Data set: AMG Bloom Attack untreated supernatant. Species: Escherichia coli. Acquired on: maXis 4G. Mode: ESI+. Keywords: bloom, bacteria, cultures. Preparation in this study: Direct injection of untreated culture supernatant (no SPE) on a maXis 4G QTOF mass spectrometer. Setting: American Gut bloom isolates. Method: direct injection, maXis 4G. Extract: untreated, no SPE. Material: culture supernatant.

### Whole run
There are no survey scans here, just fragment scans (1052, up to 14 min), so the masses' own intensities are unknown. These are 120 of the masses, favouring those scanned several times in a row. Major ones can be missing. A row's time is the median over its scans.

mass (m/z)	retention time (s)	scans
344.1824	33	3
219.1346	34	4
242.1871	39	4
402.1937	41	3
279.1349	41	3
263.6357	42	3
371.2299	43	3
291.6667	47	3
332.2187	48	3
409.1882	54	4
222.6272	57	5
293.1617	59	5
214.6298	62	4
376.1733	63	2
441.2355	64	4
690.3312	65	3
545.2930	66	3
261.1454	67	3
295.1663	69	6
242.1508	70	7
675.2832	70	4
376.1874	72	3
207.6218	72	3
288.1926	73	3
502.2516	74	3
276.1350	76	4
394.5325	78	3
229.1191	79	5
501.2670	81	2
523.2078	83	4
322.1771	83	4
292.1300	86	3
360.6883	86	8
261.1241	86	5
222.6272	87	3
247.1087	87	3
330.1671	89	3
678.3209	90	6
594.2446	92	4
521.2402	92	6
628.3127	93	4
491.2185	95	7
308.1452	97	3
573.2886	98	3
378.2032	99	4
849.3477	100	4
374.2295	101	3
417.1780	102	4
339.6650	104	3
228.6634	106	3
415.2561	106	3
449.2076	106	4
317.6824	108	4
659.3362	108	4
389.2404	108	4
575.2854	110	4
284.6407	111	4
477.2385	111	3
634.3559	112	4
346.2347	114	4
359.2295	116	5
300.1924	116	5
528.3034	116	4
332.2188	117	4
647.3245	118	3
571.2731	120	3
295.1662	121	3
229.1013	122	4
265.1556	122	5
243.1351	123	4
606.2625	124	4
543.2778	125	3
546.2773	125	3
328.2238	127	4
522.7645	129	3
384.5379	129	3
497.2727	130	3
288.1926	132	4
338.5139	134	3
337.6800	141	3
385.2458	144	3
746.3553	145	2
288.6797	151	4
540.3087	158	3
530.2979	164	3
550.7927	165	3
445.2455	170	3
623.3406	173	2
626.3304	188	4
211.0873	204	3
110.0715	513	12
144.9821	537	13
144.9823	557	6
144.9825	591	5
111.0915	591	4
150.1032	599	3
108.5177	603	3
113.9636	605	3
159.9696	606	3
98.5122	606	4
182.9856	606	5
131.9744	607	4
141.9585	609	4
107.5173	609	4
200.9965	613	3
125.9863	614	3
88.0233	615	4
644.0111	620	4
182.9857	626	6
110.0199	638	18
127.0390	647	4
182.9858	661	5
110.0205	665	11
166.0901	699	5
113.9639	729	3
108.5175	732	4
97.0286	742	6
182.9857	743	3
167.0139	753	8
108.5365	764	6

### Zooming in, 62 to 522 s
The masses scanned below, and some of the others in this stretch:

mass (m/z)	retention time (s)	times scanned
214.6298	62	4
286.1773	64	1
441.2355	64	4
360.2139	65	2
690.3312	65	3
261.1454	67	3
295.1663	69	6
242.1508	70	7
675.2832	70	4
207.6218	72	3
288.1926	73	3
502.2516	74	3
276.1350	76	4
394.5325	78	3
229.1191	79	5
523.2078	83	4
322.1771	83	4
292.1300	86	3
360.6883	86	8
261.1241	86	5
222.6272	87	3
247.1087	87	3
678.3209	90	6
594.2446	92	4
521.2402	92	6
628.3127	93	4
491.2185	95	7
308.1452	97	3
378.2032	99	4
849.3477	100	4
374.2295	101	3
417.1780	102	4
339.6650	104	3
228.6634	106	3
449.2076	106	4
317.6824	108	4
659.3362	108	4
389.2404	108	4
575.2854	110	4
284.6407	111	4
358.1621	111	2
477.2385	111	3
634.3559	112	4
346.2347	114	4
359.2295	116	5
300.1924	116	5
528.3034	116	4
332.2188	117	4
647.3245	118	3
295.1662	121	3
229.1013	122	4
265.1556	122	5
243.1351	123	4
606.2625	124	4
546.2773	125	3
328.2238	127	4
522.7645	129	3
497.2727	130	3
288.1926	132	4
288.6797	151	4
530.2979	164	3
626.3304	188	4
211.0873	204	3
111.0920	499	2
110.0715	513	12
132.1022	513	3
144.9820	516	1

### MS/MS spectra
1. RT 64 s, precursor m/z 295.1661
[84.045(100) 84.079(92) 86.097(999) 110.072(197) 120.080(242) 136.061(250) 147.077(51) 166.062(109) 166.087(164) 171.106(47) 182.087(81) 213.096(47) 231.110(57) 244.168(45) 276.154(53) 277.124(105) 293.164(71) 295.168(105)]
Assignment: Likely H-Leu-Tyr-OH, CC(C)CC(N)C(=O)NC(Cc1ccc(O)cc1)C(=O)O or a close isomer (C15H22N2O4, [M+H]+). Likely class: Carboxylic acids and derivatives.
Ranked candidates for C15H22N2O4 [M+H]+: H-Leu-Tyr-OH, CC(C)CC(N)C(=O)NC(Cc1ccc(O)cc1)C(=O)O, p=19% | Ile-Tyr, CCC(C)C(N)C(=O)NC(Cc1ccc(O)cc1)C(=O)O, p=10% | not listed, p=71%
Peak formulas, by exact mass: 84.045: C4H6NO+ | 86.097: C5H12N+ | 120.080: C8H10N+ | 136.061: C4H10NO4+ | 147.077: C5H11N2O3+ | 166.062: C9H10O3+• | 166.087: C9H12NO2+

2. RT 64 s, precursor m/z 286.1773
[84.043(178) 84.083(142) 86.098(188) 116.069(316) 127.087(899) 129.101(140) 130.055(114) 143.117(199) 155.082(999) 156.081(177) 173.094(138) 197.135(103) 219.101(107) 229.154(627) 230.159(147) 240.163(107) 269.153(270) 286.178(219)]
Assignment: C13H24N3O4+; most likely C13H23N3O4 as [M+H]+. No structure assigned. Likely class: Polypeptides. This scan alone may not settle the call.
Ranked candidates for C13H23N3O4 [M+H]+: Gly-Pro-Ile, CCC(C)C(NC(=O)C1CCCN1C(=O)CN)C(=O)O, p=12% | Gly-Pro-Leu, CC(C)CC(NC(=O)C1CCCN1C(=O)CN)C(=O)O, p=10% | not listed, p=78%
Peak formulas, by exact mass: 127.087: C6H11N2O+ | 155.082: C7H11N2O2+ | 156.081: C11H10N+ | 173.094: C10H11N3+• | 229.154: C11H21N2O3+ (C2H3NO lost) | 286.178: C13H24N3O4+ precursor

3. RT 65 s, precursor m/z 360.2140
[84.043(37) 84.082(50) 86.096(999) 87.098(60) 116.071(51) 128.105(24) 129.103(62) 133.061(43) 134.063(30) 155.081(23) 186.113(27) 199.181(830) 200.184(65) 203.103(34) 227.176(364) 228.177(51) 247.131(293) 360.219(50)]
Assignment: C16H30N3O6+; most likely C16H29N3O6 as [M+H]+. No structure assigned.
Ranked candidates for C16H29N3O6 [M+H]+: Ile-Ile-Asp, CCC(C)C(N)C(=O)NC(C(=O)NC(CC(=O)O)C(=O)O)C(C)CC, p=11% | Ile-Leu-Asp, CCC(C)C(N)C(=O)NC(CC(C)C)C(=O)NC(CC(=O)O)C(=O)O, p=9% | Leu-Ile-Asp, CCC(C)C(NC(=O)C(N)CC(C)C)C(=O)NC(CC(=O)O)C(=O)O, p=8% | Leu-Leu-Asp, CC(C)CC(N)C(=O)NC(CC(C)C)C(=O)NC(CC(=O)O)C(=O)O, p=6% | not listed, p=66%
Peak formulas, by exact mass: 84.082: C5H10N+ | 86.096: C5H12N+ | 116.071: C5H10NO2+ | 129.103: C6H13N2O+ | 133.061: C4H9N2O3+ | 199.181: C11H23N2O+ | 227.176: C12H23N2O2+ | 247.131: C10H19N2O5+

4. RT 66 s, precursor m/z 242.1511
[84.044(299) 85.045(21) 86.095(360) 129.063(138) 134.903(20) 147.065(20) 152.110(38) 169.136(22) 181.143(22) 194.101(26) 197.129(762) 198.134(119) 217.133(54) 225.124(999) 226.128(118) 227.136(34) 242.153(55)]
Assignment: [M+H]+ of C11H19N3O3; a weak lead is CC(C)CC1NC(=O)C(CCC(N)=O)NC1=O or something close to it. Likely class: Carboxylic acids and derivatives. This scan alone may not settle the call.
Peak formulas, by exact mass: 84.044: C4H6NO+ | 197.129: C10H17N2O2+ (CH3NO lost) | 225.124: C11H17N2O3+ (NH3 lost) | 242.153: C11H20N3O3+ precursor

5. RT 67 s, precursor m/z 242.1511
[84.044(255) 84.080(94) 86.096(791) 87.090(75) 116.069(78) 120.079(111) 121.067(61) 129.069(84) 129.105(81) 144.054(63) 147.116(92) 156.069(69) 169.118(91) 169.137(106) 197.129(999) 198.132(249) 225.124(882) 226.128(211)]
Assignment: [M+H]+ of C11H19N3O3; a weak lead is CC(C)CC1NC(=O)C(CCC(N)=O)NC1=O or something close to it. Likely class: Carboxylic acids and derivatives.
Peak formulas, by exact mass: 84.044: C4H6NO+ | 84.080: C5H10N+ | 86.096: C5H12N+ | 129.069: C10H9+ | 197.129: C10H17N2O2+ (CH3NO lost) | 225.124: C11H17N2O3+ (NH3 lost)

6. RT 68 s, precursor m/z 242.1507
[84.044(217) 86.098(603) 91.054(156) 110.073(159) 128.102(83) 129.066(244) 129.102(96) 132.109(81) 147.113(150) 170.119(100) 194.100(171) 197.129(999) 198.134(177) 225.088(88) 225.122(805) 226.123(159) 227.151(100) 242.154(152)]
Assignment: Best ion formula, uncertain: C11H20N3O3+. Likely class: Carboxylic acids and derivatives.
Ranked candidates for C11H19N3O3 [M+H]+: 2-(butan-2-ylamino)-N-(2,6-dioxopiperidin-3-yl)acetamide, CCC(C)NCC(=O)NC1CCC(=O)NC1=O, p=6% | CC(C)CC1NC(=O)C(CCC(N)=O)NC1=O, p=5% | CCC(C)C(NC(=O)C1CCC(=O)N1)C(N)=O (in silico), p=3% | not listed, p=86%
Peak formulas, by exact mass: 84.044: C4H6NO+ | 91.054: C7H7+ | 129.066: C5H9N2O2+ | 129.102: C6H13N2O+ | 147.113: C6H15N2O2+ (C5H5NO lost) | 170.119: C9H16NO2+ (C2H4N2O lost) | 197.129: C10H17N2O2+ (CH3NO lost) | 225.122: C11H17N2O3+ (NH3 lost)

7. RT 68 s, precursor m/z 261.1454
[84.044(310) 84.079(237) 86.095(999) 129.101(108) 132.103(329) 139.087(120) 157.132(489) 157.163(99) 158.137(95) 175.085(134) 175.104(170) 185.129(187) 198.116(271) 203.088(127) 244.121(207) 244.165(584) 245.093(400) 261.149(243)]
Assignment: The ion is C11H21N2O5+. This scan alone may not settle the call.

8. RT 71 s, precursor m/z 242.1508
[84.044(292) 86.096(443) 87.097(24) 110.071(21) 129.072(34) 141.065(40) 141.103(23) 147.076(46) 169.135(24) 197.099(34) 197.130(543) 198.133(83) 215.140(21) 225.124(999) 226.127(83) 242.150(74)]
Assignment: [M+H]+ of C11H19N3O3; a weak lead is CC(C)CC1NC(=O)C(CCC(N)=O)NC1=O or something close to it. Likely class: Carboxylic acids and derivatives.
Peak formulas, by exact mass: 84.044: C4H6NO+ | 86.096: C5H12N+ | 141.065: C6H9N2O2+ | 147.076: C5H11N2O3+ (C6H9N lost) | 197.130: C10H17N2O2+ (CH3NO lost) | 225.124: C11H17N2O3+ (NH3 lost) | 242.150: C11H20N3O3+ precursor

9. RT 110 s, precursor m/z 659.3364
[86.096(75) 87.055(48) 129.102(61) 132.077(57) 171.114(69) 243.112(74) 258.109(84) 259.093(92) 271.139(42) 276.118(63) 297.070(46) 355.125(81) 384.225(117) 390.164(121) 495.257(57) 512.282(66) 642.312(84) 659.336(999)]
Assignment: C27H47N8O11+; most likely C27H46N8O11 as [M+H]+. No structure assigned. Likely class: Polypeptides. This scan alone may not settle the call.
Peak formulas, by exact mass: 86.096: C5H12N+ | 87.055: C3H7N2O+ | 129.102: C6H13N2O+ | 132.077: C4H10N3O2+ | 171.114: C8H15N2O2+ | 243.112: C14H15N2O2+ | 390.164: C14H24N5O8+ | 642.312: C27H44N7O11+ (NH3 lost) | 659.336: C27H47N8O11+ precursor

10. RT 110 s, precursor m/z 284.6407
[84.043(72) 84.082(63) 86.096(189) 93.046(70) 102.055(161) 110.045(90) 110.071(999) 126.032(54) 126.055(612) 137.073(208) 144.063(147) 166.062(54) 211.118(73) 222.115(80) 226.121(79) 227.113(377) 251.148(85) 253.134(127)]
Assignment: By mass alone: 84.082 C5H10N+.

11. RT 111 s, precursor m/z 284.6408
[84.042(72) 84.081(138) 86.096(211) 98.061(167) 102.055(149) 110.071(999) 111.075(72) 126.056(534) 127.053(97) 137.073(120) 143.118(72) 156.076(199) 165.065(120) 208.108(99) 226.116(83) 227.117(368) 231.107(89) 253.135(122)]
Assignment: By mass alone: 84.081 C5H10N+.

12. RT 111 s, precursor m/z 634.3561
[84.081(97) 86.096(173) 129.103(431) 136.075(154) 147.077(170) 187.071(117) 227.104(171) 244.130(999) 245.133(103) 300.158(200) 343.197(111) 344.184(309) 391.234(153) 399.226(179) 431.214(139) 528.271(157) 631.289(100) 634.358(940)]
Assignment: Best ion formula, uncertain: C30H48N7O8+.
Ranked candidates for C30H47N7O8 [M+H]+: CC(C)C(NC(=O)C(CCCCN)NC(=O)C(N)Cc1ccc(O)cc1)C(=O)N1CCCC1C(=O)NC(CCC(N)=O)C(=O)O (in silico), p=13% | not listed, p=87%
Peak formulas, by exact mass: 84.081: C5H10N+ | 86.096: C5H12N+ | 129.103: C6H13N2O+ | 136.075: C8H10NO+ | 147.077: C5H11N2O3+ | 187.071: C7H11N2O4+ | 431.214: C18H31N4O8+ | 528.271: C28H38N3O7+ | 634.358: C30H48N7O8+ precursor

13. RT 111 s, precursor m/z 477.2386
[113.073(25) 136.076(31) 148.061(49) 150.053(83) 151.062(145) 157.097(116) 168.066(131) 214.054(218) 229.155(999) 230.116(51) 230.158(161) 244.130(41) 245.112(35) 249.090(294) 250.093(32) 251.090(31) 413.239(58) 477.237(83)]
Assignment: C20H37N4O7S+; most likely C20H36N4O7S as [M+H]+. No structure assigned. Likely class: Polypeptides.
Ranked candidates for C20H36N4O7S [M+H]+: CCC(C)C(NC(=O)C1CCCN1C(=O)C(CCS(C)=O)NC(=O)C(N)C(C)O)C(=O)O (in silico), p=8% | CC(C)CC(NC(=O)C1CCCN1C(=O)C(CCS(C)=O)NC(=O)C(N)C(C)O)C(=O)O (in silico), p=3% | not listed, p=89%
Peak formulas, by exact mass: 148.061: C5H10NO4+ | 151.062: C6H7N4O+ | 157.097: C7H13N2O2+ | 168.066: C8H10NO3+ | 214.054: C9H12NO3S+ | 229.155: C11H21N2O3+ | 244.130: C10H18N3O4+ | 413.239: C19H33N4O6+ (CH4OS lost) | 477.237: C20H37N4O7S+ precursor

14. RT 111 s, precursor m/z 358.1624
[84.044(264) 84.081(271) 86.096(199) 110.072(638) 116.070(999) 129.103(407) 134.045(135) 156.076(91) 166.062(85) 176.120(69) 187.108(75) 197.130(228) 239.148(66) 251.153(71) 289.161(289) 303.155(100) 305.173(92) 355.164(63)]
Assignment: Best ion formula, uncertain: C15H24N3O7+. This scan alone may not settle the call.
Peak formulas, by exact mass: 84.044: C4H6NO+ | 84.081: C5H10N+ | 86.096: C5H12N+ | 110.072: C5H8N3+ | 116.070: C5H10NO2+ | 129.103: C6H13N2O+ | 134.045: C4H8NO4+ | 156.076: C6H10N3O2+ | 166.062: C7H8N3O2+ | 187.108: C8H15N2O3+ | 303.155: C13H23N2O6+ (C2HNO lost)

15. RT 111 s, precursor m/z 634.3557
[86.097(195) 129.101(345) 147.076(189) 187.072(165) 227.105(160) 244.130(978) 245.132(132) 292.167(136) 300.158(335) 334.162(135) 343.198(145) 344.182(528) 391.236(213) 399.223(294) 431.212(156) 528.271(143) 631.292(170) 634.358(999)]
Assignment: Best ion formula, uncertain: C30H48N7O8+.
Ranked candidates for C30H47N7O8 [M+H]+: CC(C)C(NC(=O)C(CCCCN)NC(=O)C(N)Cc1ccc(O)cc1)C(=O)N1CCCC1C(=O)NC(CCC(N)=O)C(=O)O (in silico), p=13% | not listed, p=87%
Peak formulas, by exact mass: 86.097: C5H12N+ | 147.076: C5H11N2O3+ | 292.167: C15H22N3O3+ | 343.198: C15H27N4O5+ | 431.212: C18H31N4O8+ | 528.271: C28H38N3O7+ | 634.358: C30H48N7O8+ precursor

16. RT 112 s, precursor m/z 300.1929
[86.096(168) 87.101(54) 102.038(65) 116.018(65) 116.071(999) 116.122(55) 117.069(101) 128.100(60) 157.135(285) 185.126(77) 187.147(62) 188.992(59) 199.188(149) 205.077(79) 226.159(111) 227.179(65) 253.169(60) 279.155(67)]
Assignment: C14H26N3O4+; most likely C14H25N3O4 as [M+H]+. No structure assigned. Likely class: Carboxylic acids and derivatives.
Ranked candidates for C14H25N3O4 [M+H]+: Leu-Ala-Pro, CC(C)CC(N)C(=O)NC(C)C(=O)N1CCCC1C(=O)O, p=19% | Ile-Ala-Pro, CCC(C)C(N)C(=O)NC(C)C(=O)N1CCCC1C(=O)O, p=16% | Ala-Ile-Pro, CCC(C)C(NC(=O)C(C)N)C(=O)N1CCCC1C(=O)O, p=11% | Ala-Leu-Pro, CC(C)CC(NC(=O)C(C)N)C(=O)N1CCCC1C(=O)O, p=10% | not listed, p=44%
Peak formulas, by exact mass: 86.096: C5H12N+ | 116.071: C5H10NO2+ | 157.135: C8H17N2O+

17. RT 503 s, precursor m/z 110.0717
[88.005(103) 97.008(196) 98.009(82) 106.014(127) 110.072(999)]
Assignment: The ion is C5H8N3+. This scan alone may not settle the call.

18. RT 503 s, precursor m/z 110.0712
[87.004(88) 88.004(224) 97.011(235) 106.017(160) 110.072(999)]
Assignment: C5H8N3+; most likely C5H7N3 as [M+H]+. No structure assigned.

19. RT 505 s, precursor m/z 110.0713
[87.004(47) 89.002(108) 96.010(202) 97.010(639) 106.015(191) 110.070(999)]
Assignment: C5H8N3+; most likely C5H7N3 as [M+H]+. No structure assigned.

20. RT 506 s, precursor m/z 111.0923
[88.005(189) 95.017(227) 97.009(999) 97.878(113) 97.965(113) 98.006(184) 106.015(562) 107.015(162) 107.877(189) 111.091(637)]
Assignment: Best ion formula, uncertain: C6H11N2+.

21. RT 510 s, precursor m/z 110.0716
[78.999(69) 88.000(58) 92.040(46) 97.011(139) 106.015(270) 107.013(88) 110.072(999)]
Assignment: C5H8N3+; most likely C5H7N3 as [M+H]+. No structure assigned.

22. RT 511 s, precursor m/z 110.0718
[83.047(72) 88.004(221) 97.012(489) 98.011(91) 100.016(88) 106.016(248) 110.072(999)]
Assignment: C5H8N3+; most likely C5H7N3 as [M+H]+. No structure assigned.

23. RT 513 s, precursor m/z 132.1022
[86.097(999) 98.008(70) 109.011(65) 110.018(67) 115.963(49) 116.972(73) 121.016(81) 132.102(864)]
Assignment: C6H14NO2+; most likely C6H13NO2 as [M+H]+. No structure assigned. Likely class: Carboxylic acids and derivatives. This scan alone may not settle the call.
Ranked candidates for C6H13NO2 [M+H]+: Leucine, CC(C)CC(N)C(=O)O, p=47% | Isoleucine, CCC(C)C(N)C(=O)O, p=6% | not listed, p=47%
Peak formulas, by exact mass: 86.097: C5H12N+ (CH2O2 lost) | 132.102: C6H14NO2+ precursor

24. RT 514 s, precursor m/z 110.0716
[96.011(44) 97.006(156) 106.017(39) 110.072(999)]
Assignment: C5H8N3+; most likely C5H7N3 as [M+H]+. No structure assigned.

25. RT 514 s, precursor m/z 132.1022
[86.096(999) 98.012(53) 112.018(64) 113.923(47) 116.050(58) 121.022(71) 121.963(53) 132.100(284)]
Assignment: C6H14NO2+; most likely C6H13NO2 as [M+H]+. No structure assigned. Likely class: Carboxylic acids and derivatives. This scan alone may not settle the call.
Ranked candidates for C6H13NO2 [M+H]+: Leucine, CC(C)CC(N)C(=O)O, p=20% | Isoleucine, CCC(C)C(N)C(=O)O, p=4% | not listed, p=76%
Peak formulas, by exact mass: 86.096: C5H12N+ (CH2O2 lost)

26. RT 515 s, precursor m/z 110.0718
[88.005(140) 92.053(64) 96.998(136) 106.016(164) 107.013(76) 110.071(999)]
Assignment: C5H8N3+; most likely C5H7N3 as [M+H]+. No structure assigned.

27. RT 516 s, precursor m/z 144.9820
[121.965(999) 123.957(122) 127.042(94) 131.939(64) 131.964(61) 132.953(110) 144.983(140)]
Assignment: Likely inorganic or metal-containing ion.

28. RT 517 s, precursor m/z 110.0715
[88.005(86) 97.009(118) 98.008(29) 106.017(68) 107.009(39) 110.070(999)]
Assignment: C5H8N3+; most likely C5H7N3 as [M+H]+. No structure assigned.

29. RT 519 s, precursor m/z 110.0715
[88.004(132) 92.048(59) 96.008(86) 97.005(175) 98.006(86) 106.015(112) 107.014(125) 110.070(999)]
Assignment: C5H8N3+; most likely C5H7N3 as [M+H]+. No structure assigned.

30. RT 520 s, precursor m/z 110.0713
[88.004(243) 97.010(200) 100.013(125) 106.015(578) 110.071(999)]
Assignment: C5H8N3+; most likely C5H7N3 as [M+H]+. No structure assigned.

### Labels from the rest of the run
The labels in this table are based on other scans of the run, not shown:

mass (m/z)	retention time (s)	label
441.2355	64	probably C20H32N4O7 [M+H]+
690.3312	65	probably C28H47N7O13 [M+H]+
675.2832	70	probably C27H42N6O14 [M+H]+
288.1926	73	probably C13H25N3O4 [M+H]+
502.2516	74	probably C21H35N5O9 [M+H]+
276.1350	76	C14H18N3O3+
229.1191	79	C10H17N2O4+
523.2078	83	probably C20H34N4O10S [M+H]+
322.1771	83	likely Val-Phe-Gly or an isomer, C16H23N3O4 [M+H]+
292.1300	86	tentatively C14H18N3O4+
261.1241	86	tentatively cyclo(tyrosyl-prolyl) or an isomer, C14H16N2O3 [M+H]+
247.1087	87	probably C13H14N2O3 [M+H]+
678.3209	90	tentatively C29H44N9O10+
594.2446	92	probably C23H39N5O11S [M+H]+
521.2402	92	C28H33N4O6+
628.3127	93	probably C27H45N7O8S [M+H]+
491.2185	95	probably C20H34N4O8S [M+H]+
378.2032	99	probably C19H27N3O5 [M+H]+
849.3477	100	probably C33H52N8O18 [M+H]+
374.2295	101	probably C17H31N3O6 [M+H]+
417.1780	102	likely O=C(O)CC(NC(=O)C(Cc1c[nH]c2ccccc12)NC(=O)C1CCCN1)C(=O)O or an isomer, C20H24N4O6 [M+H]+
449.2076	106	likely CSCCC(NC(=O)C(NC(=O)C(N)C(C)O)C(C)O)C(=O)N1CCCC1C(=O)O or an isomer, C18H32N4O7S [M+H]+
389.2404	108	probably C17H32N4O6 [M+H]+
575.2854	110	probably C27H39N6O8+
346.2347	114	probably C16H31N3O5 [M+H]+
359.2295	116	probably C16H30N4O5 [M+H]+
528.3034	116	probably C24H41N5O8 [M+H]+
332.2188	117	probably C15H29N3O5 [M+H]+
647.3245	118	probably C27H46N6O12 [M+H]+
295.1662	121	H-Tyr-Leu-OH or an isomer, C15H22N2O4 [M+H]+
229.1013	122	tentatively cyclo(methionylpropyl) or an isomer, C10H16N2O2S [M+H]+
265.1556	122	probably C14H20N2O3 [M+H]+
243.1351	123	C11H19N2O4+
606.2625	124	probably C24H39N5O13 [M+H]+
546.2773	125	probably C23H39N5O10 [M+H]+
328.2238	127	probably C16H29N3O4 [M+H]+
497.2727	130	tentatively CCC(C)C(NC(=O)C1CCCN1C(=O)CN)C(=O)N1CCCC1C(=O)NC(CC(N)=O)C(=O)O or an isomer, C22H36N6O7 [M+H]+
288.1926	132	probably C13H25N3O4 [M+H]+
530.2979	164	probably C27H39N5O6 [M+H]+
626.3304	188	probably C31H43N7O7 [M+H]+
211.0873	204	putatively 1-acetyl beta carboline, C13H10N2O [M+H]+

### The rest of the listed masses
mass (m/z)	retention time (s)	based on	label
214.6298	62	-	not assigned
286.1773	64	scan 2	probably C13H23N3O4 [M+H]+
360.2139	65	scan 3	probably C16H29N3O6 [M+H]+
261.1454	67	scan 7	probably C11H21N2O5+
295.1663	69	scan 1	likely H-Leu-Tyr-OH or an isomer, C15H22N2O4 [M+H]+
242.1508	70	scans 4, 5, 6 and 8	tentatively CC(C)CC1NC(=O)C(CCC(N)=O)NC1=O or an isomer, C11H19N3O3 [M+H]+
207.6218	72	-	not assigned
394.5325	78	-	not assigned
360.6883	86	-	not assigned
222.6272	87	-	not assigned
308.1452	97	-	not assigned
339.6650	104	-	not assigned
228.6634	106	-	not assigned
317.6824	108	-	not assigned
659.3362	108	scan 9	probably C27H46N8O11 [M+H]+
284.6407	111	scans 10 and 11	not assigned
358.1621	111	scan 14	tentatively C15H24N3O7+
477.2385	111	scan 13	probably C20H36N4O7S [M+H]+
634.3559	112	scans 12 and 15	tentatively C30H48N7O8+
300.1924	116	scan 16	probably C14H25N3O4 [M+H]+
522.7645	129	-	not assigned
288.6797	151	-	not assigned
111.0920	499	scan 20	tentatively C6H11N2+
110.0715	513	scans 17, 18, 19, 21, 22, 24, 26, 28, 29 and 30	probably C5H7N3 [M+H]+
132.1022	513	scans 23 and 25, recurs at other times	probably C6H13NO2 [M+H]+ (perhaps background, or a peak's tail)
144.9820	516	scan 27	probably an inorganic or metal-containing ion